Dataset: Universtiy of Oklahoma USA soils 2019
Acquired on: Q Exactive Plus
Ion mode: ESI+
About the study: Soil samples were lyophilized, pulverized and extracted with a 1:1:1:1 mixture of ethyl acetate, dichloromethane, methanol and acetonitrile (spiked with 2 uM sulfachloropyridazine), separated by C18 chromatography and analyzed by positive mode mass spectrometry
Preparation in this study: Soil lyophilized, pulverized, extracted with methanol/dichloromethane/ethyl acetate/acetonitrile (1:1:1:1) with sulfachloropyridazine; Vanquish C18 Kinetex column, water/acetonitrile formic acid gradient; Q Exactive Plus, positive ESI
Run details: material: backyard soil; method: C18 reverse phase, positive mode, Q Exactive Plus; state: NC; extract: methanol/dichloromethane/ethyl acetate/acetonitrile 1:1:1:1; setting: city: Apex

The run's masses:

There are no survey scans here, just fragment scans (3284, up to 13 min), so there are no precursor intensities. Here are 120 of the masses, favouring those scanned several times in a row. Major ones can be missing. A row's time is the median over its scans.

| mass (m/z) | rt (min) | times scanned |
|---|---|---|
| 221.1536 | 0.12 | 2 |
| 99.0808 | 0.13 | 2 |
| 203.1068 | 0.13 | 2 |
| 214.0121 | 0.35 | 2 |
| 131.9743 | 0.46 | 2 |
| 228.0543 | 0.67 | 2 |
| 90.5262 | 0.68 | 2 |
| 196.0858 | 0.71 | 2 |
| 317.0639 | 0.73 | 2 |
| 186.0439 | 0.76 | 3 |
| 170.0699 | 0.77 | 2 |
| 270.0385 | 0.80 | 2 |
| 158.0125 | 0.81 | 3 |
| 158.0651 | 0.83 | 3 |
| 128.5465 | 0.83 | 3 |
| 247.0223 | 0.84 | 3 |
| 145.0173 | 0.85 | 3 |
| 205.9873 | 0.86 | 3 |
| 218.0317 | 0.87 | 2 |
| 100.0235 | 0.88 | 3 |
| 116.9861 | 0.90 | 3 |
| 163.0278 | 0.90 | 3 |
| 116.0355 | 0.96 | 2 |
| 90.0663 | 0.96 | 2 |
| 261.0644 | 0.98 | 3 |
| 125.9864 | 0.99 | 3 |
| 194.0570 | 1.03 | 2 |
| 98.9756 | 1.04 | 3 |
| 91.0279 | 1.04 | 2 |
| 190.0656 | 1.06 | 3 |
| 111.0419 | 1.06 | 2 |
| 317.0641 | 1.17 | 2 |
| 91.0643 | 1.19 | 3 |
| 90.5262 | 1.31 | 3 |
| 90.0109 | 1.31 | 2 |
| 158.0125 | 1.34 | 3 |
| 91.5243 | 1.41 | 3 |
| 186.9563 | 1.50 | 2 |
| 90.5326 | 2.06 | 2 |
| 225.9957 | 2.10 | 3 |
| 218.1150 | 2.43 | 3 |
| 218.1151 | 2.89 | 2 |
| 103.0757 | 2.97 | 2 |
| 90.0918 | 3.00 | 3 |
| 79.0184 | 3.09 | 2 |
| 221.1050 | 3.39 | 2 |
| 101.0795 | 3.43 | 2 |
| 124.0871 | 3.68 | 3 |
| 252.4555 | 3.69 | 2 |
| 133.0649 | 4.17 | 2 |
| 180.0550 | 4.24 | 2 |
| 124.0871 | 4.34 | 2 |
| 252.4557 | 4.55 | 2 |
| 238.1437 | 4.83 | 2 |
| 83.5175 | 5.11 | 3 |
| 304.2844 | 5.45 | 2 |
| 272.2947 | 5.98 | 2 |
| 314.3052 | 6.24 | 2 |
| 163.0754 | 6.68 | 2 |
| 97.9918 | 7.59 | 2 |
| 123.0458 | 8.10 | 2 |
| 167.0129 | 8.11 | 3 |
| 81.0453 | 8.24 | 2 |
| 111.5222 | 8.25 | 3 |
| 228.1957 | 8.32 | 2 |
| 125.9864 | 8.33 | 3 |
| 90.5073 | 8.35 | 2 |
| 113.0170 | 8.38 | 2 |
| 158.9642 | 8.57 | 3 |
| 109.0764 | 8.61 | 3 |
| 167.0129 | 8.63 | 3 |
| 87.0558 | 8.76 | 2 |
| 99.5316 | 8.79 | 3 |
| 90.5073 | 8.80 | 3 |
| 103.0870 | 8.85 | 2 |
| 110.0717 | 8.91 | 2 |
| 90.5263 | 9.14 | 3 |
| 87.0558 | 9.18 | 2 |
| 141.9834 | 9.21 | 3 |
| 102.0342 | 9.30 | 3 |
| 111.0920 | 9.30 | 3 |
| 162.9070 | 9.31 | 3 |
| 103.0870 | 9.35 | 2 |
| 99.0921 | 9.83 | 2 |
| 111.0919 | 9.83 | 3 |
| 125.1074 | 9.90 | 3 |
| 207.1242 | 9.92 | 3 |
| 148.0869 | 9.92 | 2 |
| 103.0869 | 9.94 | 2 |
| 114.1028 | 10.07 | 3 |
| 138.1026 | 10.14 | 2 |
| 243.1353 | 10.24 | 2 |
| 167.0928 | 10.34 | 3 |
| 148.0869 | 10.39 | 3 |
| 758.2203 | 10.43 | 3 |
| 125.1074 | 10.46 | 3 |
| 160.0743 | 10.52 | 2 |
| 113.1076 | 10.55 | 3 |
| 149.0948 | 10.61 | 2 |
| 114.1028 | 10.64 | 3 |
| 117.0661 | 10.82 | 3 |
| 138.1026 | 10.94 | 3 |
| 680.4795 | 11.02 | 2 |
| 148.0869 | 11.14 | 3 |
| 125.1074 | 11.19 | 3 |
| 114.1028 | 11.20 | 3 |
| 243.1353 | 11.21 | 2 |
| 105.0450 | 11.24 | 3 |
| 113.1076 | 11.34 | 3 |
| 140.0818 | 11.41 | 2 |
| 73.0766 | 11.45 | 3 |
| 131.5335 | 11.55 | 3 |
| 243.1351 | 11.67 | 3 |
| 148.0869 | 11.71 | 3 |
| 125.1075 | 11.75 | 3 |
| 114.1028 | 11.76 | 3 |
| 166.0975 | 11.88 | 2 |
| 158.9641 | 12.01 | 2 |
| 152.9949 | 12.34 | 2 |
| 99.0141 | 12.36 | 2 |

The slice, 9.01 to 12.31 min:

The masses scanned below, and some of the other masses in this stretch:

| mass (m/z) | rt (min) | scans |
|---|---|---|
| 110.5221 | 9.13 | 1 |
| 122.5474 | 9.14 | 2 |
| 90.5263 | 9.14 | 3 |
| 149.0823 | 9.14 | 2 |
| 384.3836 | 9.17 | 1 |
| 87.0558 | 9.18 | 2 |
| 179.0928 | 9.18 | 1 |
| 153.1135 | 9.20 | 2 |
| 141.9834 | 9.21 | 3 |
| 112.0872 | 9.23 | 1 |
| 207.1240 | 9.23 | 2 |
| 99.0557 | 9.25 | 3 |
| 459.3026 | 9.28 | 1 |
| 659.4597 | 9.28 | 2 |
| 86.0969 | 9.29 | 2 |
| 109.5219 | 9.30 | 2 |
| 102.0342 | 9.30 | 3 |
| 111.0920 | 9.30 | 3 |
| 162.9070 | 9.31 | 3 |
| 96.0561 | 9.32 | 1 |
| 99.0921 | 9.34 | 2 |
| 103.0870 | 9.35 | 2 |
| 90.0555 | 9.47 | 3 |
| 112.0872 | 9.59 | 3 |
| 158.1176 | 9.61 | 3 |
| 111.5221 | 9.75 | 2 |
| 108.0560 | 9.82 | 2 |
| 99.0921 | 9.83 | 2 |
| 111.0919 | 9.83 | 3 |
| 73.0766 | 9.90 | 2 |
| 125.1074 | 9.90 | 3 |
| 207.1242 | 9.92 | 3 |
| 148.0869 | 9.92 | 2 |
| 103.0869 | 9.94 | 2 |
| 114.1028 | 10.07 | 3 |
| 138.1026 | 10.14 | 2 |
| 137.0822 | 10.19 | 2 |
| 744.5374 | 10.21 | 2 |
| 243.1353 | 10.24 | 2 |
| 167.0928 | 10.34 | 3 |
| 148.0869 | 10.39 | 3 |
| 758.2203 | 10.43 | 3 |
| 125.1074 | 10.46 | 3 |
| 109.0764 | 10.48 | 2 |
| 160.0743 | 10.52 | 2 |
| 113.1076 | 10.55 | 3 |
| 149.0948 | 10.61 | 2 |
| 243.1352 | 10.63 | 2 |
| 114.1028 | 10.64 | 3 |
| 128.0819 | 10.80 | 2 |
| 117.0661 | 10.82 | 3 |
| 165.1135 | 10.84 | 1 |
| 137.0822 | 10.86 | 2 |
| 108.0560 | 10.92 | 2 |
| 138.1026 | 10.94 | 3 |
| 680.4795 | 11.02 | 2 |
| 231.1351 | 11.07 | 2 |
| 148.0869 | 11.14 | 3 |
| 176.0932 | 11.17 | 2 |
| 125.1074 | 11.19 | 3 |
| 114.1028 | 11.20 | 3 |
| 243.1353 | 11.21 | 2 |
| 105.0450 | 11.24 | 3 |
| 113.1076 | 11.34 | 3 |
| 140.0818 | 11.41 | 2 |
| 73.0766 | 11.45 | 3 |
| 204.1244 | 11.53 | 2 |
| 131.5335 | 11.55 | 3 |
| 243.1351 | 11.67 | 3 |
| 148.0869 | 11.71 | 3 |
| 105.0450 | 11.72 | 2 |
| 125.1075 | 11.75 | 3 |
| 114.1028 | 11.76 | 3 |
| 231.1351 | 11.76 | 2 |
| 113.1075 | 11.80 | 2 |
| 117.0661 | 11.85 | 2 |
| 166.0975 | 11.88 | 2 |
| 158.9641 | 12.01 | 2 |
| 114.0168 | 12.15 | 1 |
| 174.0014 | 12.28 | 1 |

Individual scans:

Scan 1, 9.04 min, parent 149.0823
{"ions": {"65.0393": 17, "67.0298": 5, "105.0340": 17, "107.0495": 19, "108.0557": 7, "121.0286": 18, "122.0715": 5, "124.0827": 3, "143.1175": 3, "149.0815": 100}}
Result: Tentative composition C7H9N4+. The call may need more than this one scan.

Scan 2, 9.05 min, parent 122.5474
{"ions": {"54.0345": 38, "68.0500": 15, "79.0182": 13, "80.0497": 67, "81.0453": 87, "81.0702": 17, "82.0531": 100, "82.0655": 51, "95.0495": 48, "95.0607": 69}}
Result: Not annotated.

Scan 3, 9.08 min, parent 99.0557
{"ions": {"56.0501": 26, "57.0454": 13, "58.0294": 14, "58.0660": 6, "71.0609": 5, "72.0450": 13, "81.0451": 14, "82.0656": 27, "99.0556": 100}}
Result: The ion is C4H7N2O+. Estimated probability 1.00.
Fragment ions:
- 99.0556 C4H7N2O+ precursor
- 81.0451 C4H5N2+ (H2O lost)
- 72.0450 C3H6NO+ (HCN lost)
- 71.0609 C3H7N2+ (CO lost)
- 58.0294 C2H4NO+ (C2H3N lost)
- 57.0454 C2H5N2+ (C2H2O lost)
- 56.0501 C3H6N+ (HNCO lost)

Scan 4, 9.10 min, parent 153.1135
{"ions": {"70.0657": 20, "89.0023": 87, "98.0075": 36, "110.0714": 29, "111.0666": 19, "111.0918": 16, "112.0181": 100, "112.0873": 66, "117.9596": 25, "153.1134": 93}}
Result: Tentative composition C7H13N4+.

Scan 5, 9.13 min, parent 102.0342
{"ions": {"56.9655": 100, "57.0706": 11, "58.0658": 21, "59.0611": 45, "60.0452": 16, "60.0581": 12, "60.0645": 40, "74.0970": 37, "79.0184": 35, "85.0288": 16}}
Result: Not annotated.

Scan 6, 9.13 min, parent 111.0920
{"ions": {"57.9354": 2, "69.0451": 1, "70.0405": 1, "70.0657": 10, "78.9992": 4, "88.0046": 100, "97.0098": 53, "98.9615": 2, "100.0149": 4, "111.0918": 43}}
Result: The ion is C6H11N2+. A better scan would help confirm this. Some main peaks are unassigned, so the spectrum may be mixed.

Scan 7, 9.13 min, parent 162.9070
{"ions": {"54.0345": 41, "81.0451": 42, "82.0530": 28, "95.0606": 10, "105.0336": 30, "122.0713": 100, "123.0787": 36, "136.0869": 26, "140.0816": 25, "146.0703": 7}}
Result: No confident match or formula.

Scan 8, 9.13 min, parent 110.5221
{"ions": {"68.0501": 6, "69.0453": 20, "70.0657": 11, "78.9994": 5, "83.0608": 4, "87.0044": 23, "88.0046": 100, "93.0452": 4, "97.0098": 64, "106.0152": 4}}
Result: No annotation.

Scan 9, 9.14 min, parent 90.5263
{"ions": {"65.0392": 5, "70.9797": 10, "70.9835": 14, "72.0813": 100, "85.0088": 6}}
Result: No confident match or formula.

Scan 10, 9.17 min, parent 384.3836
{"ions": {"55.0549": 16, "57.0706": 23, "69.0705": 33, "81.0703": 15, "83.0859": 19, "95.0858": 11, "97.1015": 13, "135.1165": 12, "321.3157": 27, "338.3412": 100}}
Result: Ion C24H50NO2+, likely [M+H]+ of C24H49NO2; structure open. Estimated probability 0.86.
Fragment ions:
- 338.3412 C22H44NO+ (C2H6O lost)
- 321.3157 C22H41O+
- 135.1165 C10H15+
- 97.1015 C7H13+
- 95.0858 C7H11+
- 83.0859 C6H11+
- 81.0703 C6H9+
- 69.0705 C5H9+
- 57.0706 C4H9+
- 55.0549 C4H7+

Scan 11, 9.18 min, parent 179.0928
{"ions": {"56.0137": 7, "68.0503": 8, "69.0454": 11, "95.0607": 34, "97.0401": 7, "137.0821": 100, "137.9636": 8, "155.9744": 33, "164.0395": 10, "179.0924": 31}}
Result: The ion is C8H11N4O+. A better scan would help confirm this. Estimated probability 0.95.
Fragment ions:
- 179.0924 C8H11N4O+ precursor
- 137.0821 C6H9N4+ (C2H2O lost)
- 97.0401 C4H5N2O+ (C4H6N2 lost)
- 95.0607 C5H7N2+ (C3H4N2O lost)
- 69.0454 C3H5N2+
- 68.0503 C4H6N+
- 56.0137 C2H2NO+

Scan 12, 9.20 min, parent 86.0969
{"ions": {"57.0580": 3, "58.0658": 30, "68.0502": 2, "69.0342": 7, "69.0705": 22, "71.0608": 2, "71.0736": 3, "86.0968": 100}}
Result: Ion C5H12N+, likely [M+H]+ of C5H11N; structure open. Estimated probability 0.76.
Fragment ions:
- 86.0968 C5H12N+ precursor
- 69.0705 C5H9+ (NH3 lost)
- 58.0658 C3H8N+ (C2H4 lost)
Structure candidates for C5H11N [M+H]+, most likely first:
- pentan-3-imine, CCC(=N)CC 0.06
- pentan-2-imine, CCCC(C)=N 0.04
- none of these 0.90

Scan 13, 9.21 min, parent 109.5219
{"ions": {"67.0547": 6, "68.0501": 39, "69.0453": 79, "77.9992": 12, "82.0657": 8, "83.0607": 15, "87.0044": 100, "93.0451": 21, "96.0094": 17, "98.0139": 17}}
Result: No confident match or formula.

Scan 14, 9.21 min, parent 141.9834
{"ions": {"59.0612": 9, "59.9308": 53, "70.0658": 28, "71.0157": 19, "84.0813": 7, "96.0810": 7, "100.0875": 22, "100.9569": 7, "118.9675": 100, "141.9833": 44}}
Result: No confident match or formula.

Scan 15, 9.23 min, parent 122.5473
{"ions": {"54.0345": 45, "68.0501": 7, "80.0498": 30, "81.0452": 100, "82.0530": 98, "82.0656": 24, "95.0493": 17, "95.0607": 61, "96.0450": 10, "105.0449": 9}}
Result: No annotation.

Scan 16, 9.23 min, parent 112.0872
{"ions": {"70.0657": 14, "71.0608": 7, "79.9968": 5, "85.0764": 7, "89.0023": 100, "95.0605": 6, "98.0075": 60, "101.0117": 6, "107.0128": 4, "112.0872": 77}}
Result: Ion C5H10N3+, likely [M+H]+ of C5H9N3; structure open. Some main peaks are unassigned, so the spectrum may be mixed.

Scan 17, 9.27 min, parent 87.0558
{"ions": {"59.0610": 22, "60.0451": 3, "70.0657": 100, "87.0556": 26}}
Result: Tentative composition C3H7N2O+. The call may need more than this one scan.

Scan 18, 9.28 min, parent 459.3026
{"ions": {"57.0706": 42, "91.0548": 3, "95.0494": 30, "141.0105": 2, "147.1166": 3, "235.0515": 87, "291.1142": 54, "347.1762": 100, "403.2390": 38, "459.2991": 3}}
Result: Ion C28H44O3P+, likely [M+H]+ of C28H43O3P; structure open. Estimated probability 0.87.
Fragment ions:
- 459.2991 C28H44O3P+ precursor
- 403.2390 C24H36O3P+ (C4H8 lost)
- 347.1762 C20H28O3P+
- 291.1142 C16H20O3P+
- 235.0515 C12H12O3P+
- 57.0706 C4H9+
Structure candidates for C28H43O3P [M+H]+, most likely first:
- bis(2,4-ditert-butylphenyl) hydrogen phosphite, CC(C)(C)c1ccc(OP(O)Oc2ccc(C(C)(C)C)cc2C(C)(C)C)c(C(C)(C)C)c1 0.49
- bis(3,5-ditert-butylphenyl) hydrogen phosphite, CC(C)(C)c1cc(OP(O)Oc2cc(C(C)(C)C)cc(C(C)(C)C)c2)cc(C(C)(C)C)c1 0.03
- bis(3,4-ditert-butylphenyl) hydrogen phosphite, CC(C)(C)c1ccc(OP(O)Oc2ccc(C(C)(C)C)c(C(C)(C)C)c2)cc1C(C)(C)C 0.03
- none of these 0.45

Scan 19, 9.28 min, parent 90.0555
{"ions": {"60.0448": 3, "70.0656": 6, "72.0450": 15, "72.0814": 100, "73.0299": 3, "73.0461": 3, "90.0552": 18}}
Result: The ion is C3H8NO2+. Some main peaks are unassigned, so the spectrum may be mixed.

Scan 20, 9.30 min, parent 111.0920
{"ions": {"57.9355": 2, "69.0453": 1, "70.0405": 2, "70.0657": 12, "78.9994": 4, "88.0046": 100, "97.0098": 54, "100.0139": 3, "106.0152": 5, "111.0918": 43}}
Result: The ion is C6H11N2+. A better scan would help confirm this. Some main peaks are unassigned, so the spectrum may be mixed.

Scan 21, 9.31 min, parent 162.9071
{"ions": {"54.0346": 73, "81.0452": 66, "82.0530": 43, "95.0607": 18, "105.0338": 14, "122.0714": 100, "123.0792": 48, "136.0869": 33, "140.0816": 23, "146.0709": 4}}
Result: Unknown.

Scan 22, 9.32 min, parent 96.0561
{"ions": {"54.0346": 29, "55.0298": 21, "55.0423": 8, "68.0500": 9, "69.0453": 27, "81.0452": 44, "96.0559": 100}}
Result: Tentative composition C4H6N3+. Estimated probability 0.70.
Fragment ions:
- 96.0559 C4H6N3+ precursor
- 69.0453 C3H5N2+ (HCN lost)
- 55.0298 C2H3N2+ (C2H3N lost)
- 54.0346 C3H4N+ (CH2N2 lost)
Structure candidates for C4H5N3 [M+H]+, most likely first:
- 2-aminopyrimidine, Nc1ncccn1 0.14
- none of these 0.86

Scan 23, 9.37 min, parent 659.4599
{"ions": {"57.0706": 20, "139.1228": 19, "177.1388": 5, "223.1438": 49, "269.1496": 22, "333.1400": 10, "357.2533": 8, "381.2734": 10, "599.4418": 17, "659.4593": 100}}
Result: Tentative composition C36H64N2NaO7+. Estimated probability 0.59.
Fragment ions:
- 659.4593 C36H64N2NaO7+ precursor
- 599.4418 C34H60N2NaO5+ (C2H4O2 lost)
- 269.1496 C13H21N2O4+
- 223.1438 C12H19N2O2+
- 177.1388 C11H17N2+
- 139.1228 C8H15N2+
- 57.0706 C4H9+

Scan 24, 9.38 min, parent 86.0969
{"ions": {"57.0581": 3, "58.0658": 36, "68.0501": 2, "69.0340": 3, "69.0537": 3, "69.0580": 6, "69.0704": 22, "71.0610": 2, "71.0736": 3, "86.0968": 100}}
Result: Ion C5H12N+, likely [M+H]+ of C5H11N; structure open. Estimated probability 0.77.
Fragment ions:
- 86.0968 C5H12N+ precursor
- 69.0704 C5H9+ (NH3 lost)
- 58.0658 C3H8N+ (C2H4 lost)

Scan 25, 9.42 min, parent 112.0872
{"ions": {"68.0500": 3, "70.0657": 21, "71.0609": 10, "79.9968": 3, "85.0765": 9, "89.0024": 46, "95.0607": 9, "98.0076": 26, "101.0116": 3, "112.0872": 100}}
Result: Ion C5H10N3+, likely [M+H]+ of C5H9N3; structure open.

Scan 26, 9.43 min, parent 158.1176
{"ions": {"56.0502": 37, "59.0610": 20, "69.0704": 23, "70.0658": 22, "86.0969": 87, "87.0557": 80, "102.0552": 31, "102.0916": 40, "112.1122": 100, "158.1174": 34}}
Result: Ion C8H16NO2+, likely [M+H]+ of C8H15NO2; structure open. Estimated probability 0.86.
Fragment ions:
- 158.1174 C8H16NO2+ precursor
- 112.1122 C7H14N+ (CH2O2 lost)
- 102.0916 C5H12NO+ (C3H4O lost)
- 102.0552 C4H8NO2+ (C4H8 lost)
- 86.0969 C5H12N+ (C3H4O2 lost)
- 70.0658 C4H8N+ (C4H8O2 lost)
- 69.0704 C5H9+ (C3H7NO2 lost)
- 56.0502 C3H6N+
Structure candidates for C8H15NO2 [M+H]+, most likely first:
- 2-(ethenylamino)-4-methylpentanoic acid, C=CNC(CC(C)C)C(=O)O 0.13
- 2-methyl-4-(2-methylpropyl)-1,3-oxazolidin-5-one, CC(C)CC1NC(C)OC1=O 0.04
- none of these 0.83

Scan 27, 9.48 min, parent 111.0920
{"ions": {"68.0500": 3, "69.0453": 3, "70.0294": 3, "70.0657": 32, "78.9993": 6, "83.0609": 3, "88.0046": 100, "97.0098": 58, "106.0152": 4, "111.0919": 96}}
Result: The ion is C6H11N2+.

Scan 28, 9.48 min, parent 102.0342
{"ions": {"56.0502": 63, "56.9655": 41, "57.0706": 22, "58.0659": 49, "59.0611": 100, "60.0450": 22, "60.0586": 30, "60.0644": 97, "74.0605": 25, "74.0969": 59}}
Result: Unassigned.

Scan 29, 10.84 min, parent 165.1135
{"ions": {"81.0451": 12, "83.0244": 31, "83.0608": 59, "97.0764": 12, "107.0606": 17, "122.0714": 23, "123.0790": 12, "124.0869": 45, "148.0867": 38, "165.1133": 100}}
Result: The ion is C8H13N4+. A better scan would help confirm this. Estimated probability 0.98.
Fragment ions:
- 165.1133 C8H13N4+ precursor
- 148.0867 C8H10N3+ (NH3 lost)
- 124.0869 C6H10N3+ (C2H3N lost)
- 123.0790 C6H9N3+•
- 122.0714 C6H8N3+ (C2H5N lost)
- 107.0606 C6H7N2+ (C2H6N2 lost)
- 97.0764 C5H9N2+ (C3H4N2 lost)
- 83.0608 C4H7N2+ (C4H6N2 lost)
- 81.0451 C4H5N2+ (C4H8N2 lost)

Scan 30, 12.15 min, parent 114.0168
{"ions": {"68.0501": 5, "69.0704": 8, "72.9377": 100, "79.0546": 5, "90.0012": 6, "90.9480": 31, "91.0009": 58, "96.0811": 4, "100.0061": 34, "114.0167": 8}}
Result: Unknown.

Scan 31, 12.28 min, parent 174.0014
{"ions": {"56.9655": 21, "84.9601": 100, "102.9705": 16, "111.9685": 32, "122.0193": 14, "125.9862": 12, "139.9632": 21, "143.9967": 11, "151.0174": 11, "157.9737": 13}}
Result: Likely inorganic or metal-containing ion. Estimated probability 0.80.

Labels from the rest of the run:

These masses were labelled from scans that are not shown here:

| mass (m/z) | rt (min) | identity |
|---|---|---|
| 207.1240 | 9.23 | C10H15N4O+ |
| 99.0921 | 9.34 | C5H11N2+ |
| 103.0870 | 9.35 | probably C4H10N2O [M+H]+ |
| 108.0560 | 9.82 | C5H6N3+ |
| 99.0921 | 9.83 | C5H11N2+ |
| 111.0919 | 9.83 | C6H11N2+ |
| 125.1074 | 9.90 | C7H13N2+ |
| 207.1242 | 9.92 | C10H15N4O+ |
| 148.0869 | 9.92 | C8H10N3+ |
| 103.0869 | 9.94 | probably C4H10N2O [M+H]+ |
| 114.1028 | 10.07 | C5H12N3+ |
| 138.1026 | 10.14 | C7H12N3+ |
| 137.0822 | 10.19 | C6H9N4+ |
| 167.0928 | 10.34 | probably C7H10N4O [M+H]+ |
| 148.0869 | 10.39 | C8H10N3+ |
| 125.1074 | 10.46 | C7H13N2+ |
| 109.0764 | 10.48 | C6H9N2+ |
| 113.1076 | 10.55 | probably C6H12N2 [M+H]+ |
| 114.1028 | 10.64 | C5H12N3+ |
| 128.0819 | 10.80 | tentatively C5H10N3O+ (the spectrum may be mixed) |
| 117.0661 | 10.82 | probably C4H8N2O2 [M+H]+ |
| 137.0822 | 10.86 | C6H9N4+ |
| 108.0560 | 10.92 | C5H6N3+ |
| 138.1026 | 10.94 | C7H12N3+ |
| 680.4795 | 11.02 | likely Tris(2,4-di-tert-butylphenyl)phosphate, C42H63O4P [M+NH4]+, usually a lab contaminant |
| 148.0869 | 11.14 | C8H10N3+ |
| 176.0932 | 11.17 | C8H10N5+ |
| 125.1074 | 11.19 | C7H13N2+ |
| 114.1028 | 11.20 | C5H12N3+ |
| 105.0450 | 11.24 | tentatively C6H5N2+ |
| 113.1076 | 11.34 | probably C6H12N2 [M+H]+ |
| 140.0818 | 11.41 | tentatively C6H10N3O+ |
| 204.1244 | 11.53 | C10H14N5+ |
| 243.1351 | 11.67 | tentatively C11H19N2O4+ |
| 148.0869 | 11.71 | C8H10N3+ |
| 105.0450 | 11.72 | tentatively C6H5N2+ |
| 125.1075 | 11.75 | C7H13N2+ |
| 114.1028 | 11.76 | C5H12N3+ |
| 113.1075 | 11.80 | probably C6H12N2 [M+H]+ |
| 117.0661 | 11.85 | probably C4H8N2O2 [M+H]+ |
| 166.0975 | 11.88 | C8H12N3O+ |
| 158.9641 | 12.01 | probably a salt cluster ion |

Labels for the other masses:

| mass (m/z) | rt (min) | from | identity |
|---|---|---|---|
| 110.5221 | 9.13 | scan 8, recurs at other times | unknown (perhaps background, or a peak's tail) |
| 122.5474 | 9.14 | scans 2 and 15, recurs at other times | unknown (perhaps background, or a peak's tail) |
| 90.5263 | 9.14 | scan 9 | unknown |
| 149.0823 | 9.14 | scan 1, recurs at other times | tentatively C7H9N4+ (perhaps background, or a peak's tail) |
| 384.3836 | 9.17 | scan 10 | probably C24H49NO2 [M+H]+ |
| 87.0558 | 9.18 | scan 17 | tentatively C3H7N2O+ |
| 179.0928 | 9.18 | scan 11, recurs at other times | probably C8H11N4O+ (perhaps background, or a peak's tail) |
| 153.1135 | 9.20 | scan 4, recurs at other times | tentatively C7H13N4+ (perhaps background, or a peak's tail) |
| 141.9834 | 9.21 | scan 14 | unknown |
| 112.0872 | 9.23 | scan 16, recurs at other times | probably C5H9N3 [M+H]+ (the spectrum may be mixed) (perhaps background, or a peak's tail) |
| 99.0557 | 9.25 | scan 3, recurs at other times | C4H7N2O+ (perhaps background, or a peak's tail) |
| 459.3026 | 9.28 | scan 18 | probably C28H43O3P [M+H]+ |
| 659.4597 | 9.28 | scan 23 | tentatively C36H64N2NaO7+ |
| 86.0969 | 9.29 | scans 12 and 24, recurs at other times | probably C5H11N [M+H]+ (perhaps background, or a peak's tail) |
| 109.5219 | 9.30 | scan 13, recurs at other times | unknown (perhaps background, or a peak's tail) |
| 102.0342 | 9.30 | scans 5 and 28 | unknown |
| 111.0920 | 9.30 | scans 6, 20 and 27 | probably C6H11N2+ (the spectrum may be mixed) |
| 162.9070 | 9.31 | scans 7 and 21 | unknown |
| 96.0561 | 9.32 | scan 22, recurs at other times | tentatively C4H6N3+ (perhaps background, or a peak's tail) |
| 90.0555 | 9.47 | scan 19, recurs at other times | probably C3H8NO2+ (the spectrum may be mixed) (perhaps background, or a peak's tail) |
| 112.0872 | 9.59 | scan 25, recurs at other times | probably C5H9N3 [M+H]+ (perhaps background, or a peak's tail) |
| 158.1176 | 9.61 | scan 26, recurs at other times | probably C8H15NO2 [M+H]+ (perhaps background, or a peak's tail) |
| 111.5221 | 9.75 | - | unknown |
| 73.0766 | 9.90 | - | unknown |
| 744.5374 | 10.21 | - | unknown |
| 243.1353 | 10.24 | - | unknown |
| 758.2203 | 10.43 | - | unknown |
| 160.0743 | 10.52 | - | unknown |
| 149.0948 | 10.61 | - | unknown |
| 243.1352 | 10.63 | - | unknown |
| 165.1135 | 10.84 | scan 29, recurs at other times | probably C8H13N4+ (perhaps background, or a peak's tail) |
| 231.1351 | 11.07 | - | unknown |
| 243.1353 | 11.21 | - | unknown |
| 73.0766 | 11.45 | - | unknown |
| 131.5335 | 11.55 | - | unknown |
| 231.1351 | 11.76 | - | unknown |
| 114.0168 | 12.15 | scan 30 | unknown |
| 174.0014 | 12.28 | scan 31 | probably an inorganic or metal-containing ion |